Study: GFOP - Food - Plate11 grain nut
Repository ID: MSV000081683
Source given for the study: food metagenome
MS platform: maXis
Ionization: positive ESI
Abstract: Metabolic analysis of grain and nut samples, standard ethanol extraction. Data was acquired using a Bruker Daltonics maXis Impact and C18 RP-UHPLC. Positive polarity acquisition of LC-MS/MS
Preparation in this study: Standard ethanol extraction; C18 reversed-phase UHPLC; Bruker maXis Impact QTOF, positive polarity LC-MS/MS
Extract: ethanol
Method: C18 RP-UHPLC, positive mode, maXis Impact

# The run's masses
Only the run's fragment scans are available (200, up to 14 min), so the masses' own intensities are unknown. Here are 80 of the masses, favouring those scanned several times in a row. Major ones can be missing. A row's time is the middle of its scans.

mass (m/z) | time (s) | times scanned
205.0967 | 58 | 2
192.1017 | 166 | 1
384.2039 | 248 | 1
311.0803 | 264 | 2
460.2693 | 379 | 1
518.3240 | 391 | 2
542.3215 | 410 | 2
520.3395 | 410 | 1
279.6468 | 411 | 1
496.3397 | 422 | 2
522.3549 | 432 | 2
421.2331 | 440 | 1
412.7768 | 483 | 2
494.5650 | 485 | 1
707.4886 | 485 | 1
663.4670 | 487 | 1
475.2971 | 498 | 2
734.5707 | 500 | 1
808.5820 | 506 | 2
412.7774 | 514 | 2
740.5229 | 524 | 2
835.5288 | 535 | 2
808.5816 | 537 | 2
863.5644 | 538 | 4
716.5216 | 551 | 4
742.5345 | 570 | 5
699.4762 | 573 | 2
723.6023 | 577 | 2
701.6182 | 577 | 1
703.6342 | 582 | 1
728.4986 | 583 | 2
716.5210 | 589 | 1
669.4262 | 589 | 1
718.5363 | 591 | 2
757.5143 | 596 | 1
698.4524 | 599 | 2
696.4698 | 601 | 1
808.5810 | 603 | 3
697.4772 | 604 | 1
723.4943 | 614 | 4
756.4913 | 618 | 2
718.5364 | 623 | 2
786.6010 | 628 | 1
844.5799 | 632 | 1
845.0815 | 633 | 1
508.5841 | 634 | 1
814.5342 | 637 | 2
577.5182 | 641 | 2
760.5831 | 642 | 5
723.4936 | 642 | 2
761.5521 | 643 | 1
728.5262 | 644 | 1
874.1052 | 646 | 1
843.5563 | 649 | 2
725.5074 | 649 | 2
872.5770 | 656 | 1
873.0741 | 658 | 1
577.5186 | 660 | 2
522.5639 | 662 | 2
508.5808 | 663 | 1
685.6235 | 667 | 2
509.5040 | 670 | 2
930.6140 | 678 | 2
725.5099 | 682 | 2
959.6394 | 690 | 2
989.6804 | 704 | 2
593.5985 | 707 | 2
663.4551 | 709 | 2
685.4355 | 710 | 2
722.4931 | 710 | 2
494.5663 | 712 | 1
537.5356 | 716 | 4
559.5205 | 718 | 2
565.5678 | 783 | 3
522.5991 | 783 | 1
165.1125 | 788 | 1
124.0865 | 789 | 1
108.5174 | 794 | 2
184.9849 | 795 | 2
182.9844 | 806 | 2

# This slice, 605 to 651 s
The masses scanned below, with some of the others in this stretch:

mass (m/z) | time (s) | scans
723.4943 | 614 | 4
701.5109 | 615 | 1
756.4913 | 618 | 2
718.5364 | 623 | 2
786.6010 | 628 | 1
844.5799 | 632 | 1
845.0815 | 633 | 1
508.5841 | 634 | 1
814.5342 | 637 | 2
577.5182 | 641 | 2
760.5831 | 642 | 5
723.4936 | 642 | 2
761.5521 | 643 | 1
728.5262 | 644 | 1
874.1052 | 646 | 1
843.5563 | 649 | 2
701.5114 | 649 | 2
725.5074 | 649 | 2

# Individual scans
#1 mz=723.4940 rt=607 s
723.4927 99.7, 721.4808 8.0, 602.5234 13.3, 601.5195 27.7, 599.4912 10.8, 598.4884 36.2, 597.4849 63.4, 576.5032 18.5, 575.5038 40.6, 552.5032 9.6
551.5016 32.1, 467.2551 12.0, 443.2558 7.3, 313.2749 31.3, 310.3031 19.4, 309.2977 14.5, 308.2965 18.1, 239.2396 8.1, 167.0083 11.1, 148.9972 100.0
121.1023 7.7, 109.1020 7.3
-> Tentatively CCCCCC=CCC=CCCCCCCCC(=O)OCC(COP(=O)(O)OCC)OC(=O)CCCCCCCCCCCCCCC or a related isomer (C39H73O8P, [M+Na]+). (p = 0.52).
Fragment ions: 109.1020 = C8H13+ | 148.9972 = C2H7NaO4P+ | 167.0083 = C2H9NaO5P+ | 313.2749 = C19H37O3+ | 443.2558 = C23H40O6P+ | 467.2551 = C23H41NaO6P+ | 601.5195 = C37H70NaO4+ | 723.4927 = precursor

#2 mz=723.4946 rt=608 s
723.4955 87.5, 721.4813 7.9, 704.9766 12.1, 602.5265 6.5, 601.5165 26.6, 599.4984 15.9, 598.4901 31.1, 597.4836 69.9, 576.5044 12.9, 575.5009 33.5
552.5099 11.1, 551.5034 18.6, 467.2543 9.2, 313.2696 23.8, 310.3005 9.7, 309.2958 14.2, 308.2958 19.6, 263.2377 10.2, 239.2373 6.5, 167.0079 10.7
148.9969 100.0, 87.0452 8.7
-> Tentatively CCCCCC=CCC=CCCCCCCCC(=O)OCC(COP(=O)(O)OCC)OC(=O)CCCCCCCCCCCCCCC or a related isomer (C39H73O8P, [M+Na]+). (p = 0.52).
Fragment ions: 148.9969 = C2H7NaO4P+ | 167.0079 = C2H9NaO5P+ | 239.2373 = C16H31O+ | 263.2377 = C18H31O+ | 467.2543 = C23H41NaO6P+ | 575.5009 = C35H68NaO4+ | 601.5165 = C37H70NaO4+ | 723.4955 = precursor

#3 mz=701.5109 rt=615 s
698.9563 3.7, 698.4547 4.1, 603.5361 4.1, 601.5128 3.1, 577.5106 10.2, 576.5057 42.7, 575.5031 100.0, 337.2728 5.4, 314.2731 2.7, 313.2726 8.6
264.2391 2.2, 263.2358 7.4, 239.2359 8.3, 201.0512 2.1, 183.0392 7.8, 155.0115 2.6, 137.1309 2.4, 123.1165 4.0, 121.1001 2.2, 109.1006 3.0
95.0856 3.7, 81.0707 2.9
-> Likely formula C39H73O8P ([M+H]+, ion C39H74O8P+). (p = 0.98). Class: Glycerophospholipids.
Fragment ions: 123.1165 = C9H15+ | 313.2726 = C19H37O3+ | 337.2728 = C21H37O3+ | 575.5031 = C37H67O4+ | 603.5361 = C39H71O4+

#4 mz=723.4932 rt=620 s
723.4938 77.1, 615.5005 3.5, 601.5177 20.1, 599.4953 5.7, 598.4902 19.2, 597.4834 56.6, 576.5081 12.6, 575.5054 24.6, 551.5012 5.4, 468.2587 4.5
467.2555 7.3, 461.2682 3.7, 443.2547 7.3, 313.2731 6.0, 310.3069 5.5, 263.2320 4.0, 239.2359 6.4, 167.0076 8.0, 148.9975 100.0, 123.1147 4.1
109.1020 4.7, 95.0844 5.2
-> Tentatively CCCCCC=CCC=CCCCCCCCC(=O)OCC(COP(=O)(O)OCC)OC(=O)CCCCCCCCCCCCCCC or a related isomer (C39H73O8P, [M+Na]+). (p = 0.53).
Fragment ions: 109.1020 = C8H13+ | 148.9975 = C2H7NaO4P+ | 167.0076 = C2H9NaO5P+ | 313.2731 = C19H37O3+ | 467.2555 = C23H41NaO6P+ | 575.5054 = C37H67O4+ | 601.5177 = C37H70NaO4+ | 723.4938 = precursor

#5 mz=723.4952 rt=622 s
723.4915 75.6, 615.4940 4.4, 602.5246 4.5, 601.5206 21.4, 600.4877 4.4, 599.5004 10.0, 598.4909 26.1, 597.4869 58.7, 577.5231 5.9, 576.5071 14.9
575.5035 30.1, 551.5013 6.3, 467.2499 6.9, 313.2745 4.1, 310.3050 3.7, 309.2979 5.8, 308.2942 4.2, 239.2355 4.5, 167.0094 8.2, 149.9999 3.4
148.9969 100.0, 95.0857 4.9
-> Tentatively CCCCCC=CCC=CCCCCCCCC(=O)OCC(COP(=O)(O)OCC)OC(=O)CCCCCCCCCCCCCCC or a related isomer (C39H73O8P, [M+Na]+). (p = 0.52).
Fragment ions: 95.0857 = C7H11+ | 148.9969 = C2H7NaO4P+ | 313.2745 = C19H37O3+ | 599.5004 = C37H68NaO4+ | 615.4940 = C37H68NaO5+ | 723.4915 = precursor

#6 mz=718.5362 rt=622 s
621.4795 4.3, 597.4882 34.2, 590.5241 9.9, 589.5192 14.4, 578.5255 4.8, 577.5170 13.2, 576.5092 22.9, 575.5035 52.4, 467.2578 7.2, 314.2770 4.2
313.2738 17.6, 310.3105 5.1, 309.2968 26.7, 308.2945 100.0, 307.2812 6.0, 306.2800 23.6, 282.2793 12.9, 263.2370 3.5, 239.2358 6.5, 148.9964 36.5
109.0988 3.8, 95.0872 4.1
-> Likely formula C39H76NO8P ([M+H]+, ion C39H77NO8P+). This scan alone may not settle the call. (p = 0.88).
Fragment ions: 282.2793 = C18H36NO+ | 306.2800 = C20H36NO+ | 308.2945 = C20H38NO+ | 310.3105 = C20H40NO+ | 313.2738 = C19H37O3+ | 575.5035 = C37H67O4+ | 577.5170 = C37H69O4+ | 578.5255 = C33H73NO4P+ | 589.5192 = C38H69O4+

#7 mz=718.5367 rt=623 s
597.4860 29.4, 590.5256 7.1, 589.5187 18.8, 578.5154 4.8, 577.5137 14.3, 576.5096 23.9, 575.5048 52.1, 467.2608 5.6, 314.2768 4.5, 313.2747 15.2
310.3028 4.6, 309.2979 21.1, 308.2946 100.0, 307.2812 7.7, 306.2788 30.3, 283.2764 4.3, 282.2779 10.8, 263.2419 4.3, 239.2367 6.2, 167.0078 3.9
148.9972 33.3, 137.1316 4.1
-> Likely the lipid PE 34:1 (C39H76NO8P, [M+H]+). (p = 0.87).
Fragment ions: 137.1316 = C10H17+ | 239.2367 = C16H31O+ | 306.2788 = C20H36NO+ | 308.2946 = C20H38NO+ | 313.2747 = C19H37O3+ | 575.5048 = C37H67O4+ | 589.5187 = C38H69O4+ | 590.5256 = C34H73NO4P+ | 597.4860 = C32H70O7P+

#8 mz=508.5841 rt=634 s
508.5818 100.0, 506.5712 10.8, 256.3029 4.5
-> Ion formula C35H74N+; adduct and structure open. This scan alone may not settle the call.

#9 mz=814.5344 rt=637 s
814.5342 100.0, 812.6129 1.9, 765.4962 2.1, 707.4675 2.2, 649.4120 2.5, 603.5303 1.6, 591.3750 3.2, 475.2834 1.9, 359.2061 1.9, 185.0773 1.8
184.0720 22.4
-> Ion formula C45H78NNaO8P+; adduct and structure open. This ion alone may not settle the call.

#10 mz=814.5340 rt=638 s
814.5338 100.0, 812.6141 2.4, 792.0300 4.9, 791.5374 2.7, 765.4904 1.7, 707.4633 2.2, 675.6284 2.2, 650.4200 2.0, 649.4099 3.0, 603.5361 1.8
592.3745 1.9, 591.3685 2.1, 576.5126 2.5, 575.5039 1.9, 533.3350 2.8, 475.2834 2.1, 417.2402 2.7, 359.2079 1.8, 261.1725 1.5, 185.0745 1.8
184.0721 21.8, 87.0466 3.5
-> Ion formula C45H78NNaO8P+; adduct and structure open. This ion alone may not settle the call.

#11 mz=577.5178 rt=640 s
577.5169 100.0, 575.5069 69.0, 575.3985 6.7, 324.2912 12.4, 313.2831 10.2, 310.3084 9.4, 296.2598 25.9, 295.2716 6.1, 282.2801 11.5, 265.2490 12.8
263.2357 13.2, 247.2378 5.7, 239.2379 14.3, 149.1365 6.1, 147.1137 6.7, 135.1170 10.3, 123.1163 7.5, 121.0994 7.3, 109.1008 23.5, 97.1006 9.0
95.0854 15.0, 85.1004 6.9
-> Fragments with one fitting formula: 135.1170 C10H15+, 123.1163 C9H15+, 109.1008 C8H13+, 97.1006 C7H13+, 95.0854 C7H11+. Formula: undetermined. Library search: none.

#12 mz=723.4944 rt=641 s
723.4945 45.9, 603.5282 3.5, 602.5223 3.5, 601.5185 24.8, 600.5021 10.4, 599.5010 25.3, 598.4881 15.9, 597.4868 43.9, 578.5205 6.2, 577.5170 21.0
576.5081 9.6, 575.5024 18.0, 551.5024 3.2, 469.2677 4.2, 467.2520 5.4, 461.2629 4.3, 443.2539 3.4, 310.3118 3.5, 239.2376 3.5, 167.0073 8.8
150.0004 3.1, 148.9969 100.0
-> Tentatively 1-palmitoyl-2-linoleoyl-glycero-3-phosphoethanol, CCCCCC=CCC=CCCCCCCCC(=O)OC(COC(=O)CCCCCCCCCCCCCCC)COP(=O)(O)OCC or a related isomer (C39H73O8P, [M+Na]+). (p = 0.56).
Fragment ions: 148.9969 = C2H7NaO4P+ | 167.0073 = C2H9NaO5P+ | 461.2629 = C21H43NaO7P+ | 467.2520 = C23H41NaO6P+ | 469.2677 = C23H43NaO6P+ | 599.5010 = C37H68NaO4+ | 601.5185 = C37H70NaO4+ | 723.4945 = precursor

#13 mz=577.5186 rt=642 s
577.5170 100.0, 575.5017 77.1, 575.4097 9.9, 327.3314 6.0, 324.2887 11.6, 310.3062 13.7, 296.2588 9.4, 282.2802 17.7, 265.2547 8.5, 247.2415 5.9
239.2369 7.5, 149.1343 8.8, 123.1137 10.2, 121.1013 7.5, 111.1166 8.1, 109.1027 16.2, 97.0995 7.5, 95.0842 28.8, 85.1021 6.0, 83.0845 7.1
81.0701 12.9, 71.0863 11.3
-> Fragments with one fitting formula: 121.1013 C9H13+, 111.1166 C8H15+, 81.0701 C6H9+, 71.0863 C5H11+. Formula: undetermined. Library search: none.

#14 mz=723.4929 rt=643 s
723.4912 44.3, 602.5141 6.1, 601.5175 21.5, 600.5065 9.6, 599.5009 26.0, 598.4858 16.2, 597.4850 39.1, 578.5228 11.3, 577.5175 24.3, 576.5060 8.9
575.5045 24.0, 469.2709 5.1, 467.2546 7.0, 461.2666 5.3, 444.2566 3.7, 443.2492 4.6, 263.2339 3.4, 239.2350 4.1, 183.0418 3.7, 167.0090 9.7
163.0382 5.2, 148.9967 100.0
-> Best ion formula, uncertain: C39H73NaO8P+. This ion alone may not settle the call. (p = 0.66).
Fragment ions: 148.9967 = C2H7NaO4P+ | 163.0382 = C9H7O3+ | 167.0090 = C2H9NaO5P+ | 461.2666 = C23H42O7P+ | 467.2546 = C23H41NaO6P+ | 575.5045 = C37H67O4+ | 599.5009 = C37H68NaO4+ | 601.5175 = C37H70NaO4+ | 723.4912 = precursor

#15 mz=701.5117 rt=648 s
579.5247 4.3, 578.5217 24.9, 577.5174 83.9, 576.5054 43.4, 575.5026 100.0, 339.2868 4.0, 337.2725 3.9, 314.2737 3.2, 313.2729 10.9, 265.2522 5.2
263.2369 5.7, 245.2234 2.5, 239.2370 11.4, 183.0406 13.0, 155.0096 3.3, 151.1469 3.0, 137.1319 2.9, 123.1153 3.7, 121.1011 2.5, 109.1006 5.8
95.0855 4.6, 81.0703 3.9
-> Likely formula C39H73O8P ([M+H]+, ion C39H74O8P+). (p = 0.97).
Fragment ions: 95.0855 = C7H11+ | 109.1006 = C8H13+ | 239.2370 = C16H31O+ | 263.2369 = C18H31O+ | 265.2522 = C18H33O+ | 313.2729 = C19H37O3+ | 575.5026 = C37H67O4+ | 577.5174 = C37H69O4+

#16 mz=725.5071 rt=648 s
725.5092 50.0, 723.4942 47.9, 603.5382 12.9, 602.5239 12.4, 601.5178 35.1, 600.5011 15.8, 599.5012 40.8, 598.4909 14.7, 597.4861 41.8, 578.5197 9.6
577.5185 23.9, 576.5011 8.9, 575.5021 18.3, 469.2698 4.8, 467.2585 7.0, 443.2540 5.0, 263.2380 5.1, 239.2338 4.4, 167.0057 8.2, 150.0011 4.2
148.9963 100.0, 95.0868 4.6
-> Ion formula C39H75NaO8P+; adduct and structure open. (p = 0.98).
Fragment ions: 263.2380 = C18H31O+ | 469.2698 = C23H43NaO6P+ | 599.5012 = C37H68NaO4+ | 601.5178 = C37H70NaO4+ | 725.5092 = precursor

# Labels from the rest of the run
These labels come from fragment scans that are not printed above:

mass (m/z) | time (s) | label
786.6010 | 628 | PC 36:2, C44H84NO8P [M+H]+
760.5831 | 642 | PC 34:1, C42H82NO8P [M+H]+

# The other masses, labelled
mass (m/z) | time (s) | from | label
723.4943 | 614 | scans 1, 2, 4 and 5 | tentatively CCCCCC=CCC=CCCCCCCCC(=O)OCC(COP(=O)(O)OCC)OC(=O)CCCCCCCCCCCCCCC or an isomer, C39H73O8P [M+Na]+
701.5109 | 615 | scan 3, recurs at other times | probably C39H73O8P [M+H]+ (perhaps background, or a peak's tail)
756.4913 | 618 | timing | probably [M+K]+ of the molecule that gives 718.5364 (likely PE 34:1)
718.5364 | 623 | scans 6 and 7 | likely PE 34:1, C39H76NO8P [M+H]+
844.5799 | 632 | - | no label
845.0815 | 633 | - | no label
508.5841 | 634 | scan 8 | probably C35H74N+
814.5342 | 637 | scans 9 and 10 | probably C45H78NNaO8P+
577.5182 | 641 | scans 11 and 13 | no label
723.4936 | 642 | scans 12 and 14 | tentatively 1-palmitoyl-2-linoleoyl-glycero-3-phosphoethanol or an isomer, C39H73O8P [M+Na]+
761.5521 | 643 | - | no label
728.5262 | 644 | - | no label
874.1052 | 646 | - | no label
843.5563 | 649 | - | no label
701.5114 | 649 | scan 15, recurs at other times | probably C39H73O8P [M+H]+ (perhaps background, or a peak's tail)
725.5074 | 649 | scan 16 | C39H75NaO8P+

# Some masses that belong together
- At 623 s, 2 masses probably come from one molecule, likely PE 34:1 (C39H76NO8P): 718.5364 [M+H]+ and 756.4913 [M+K]+.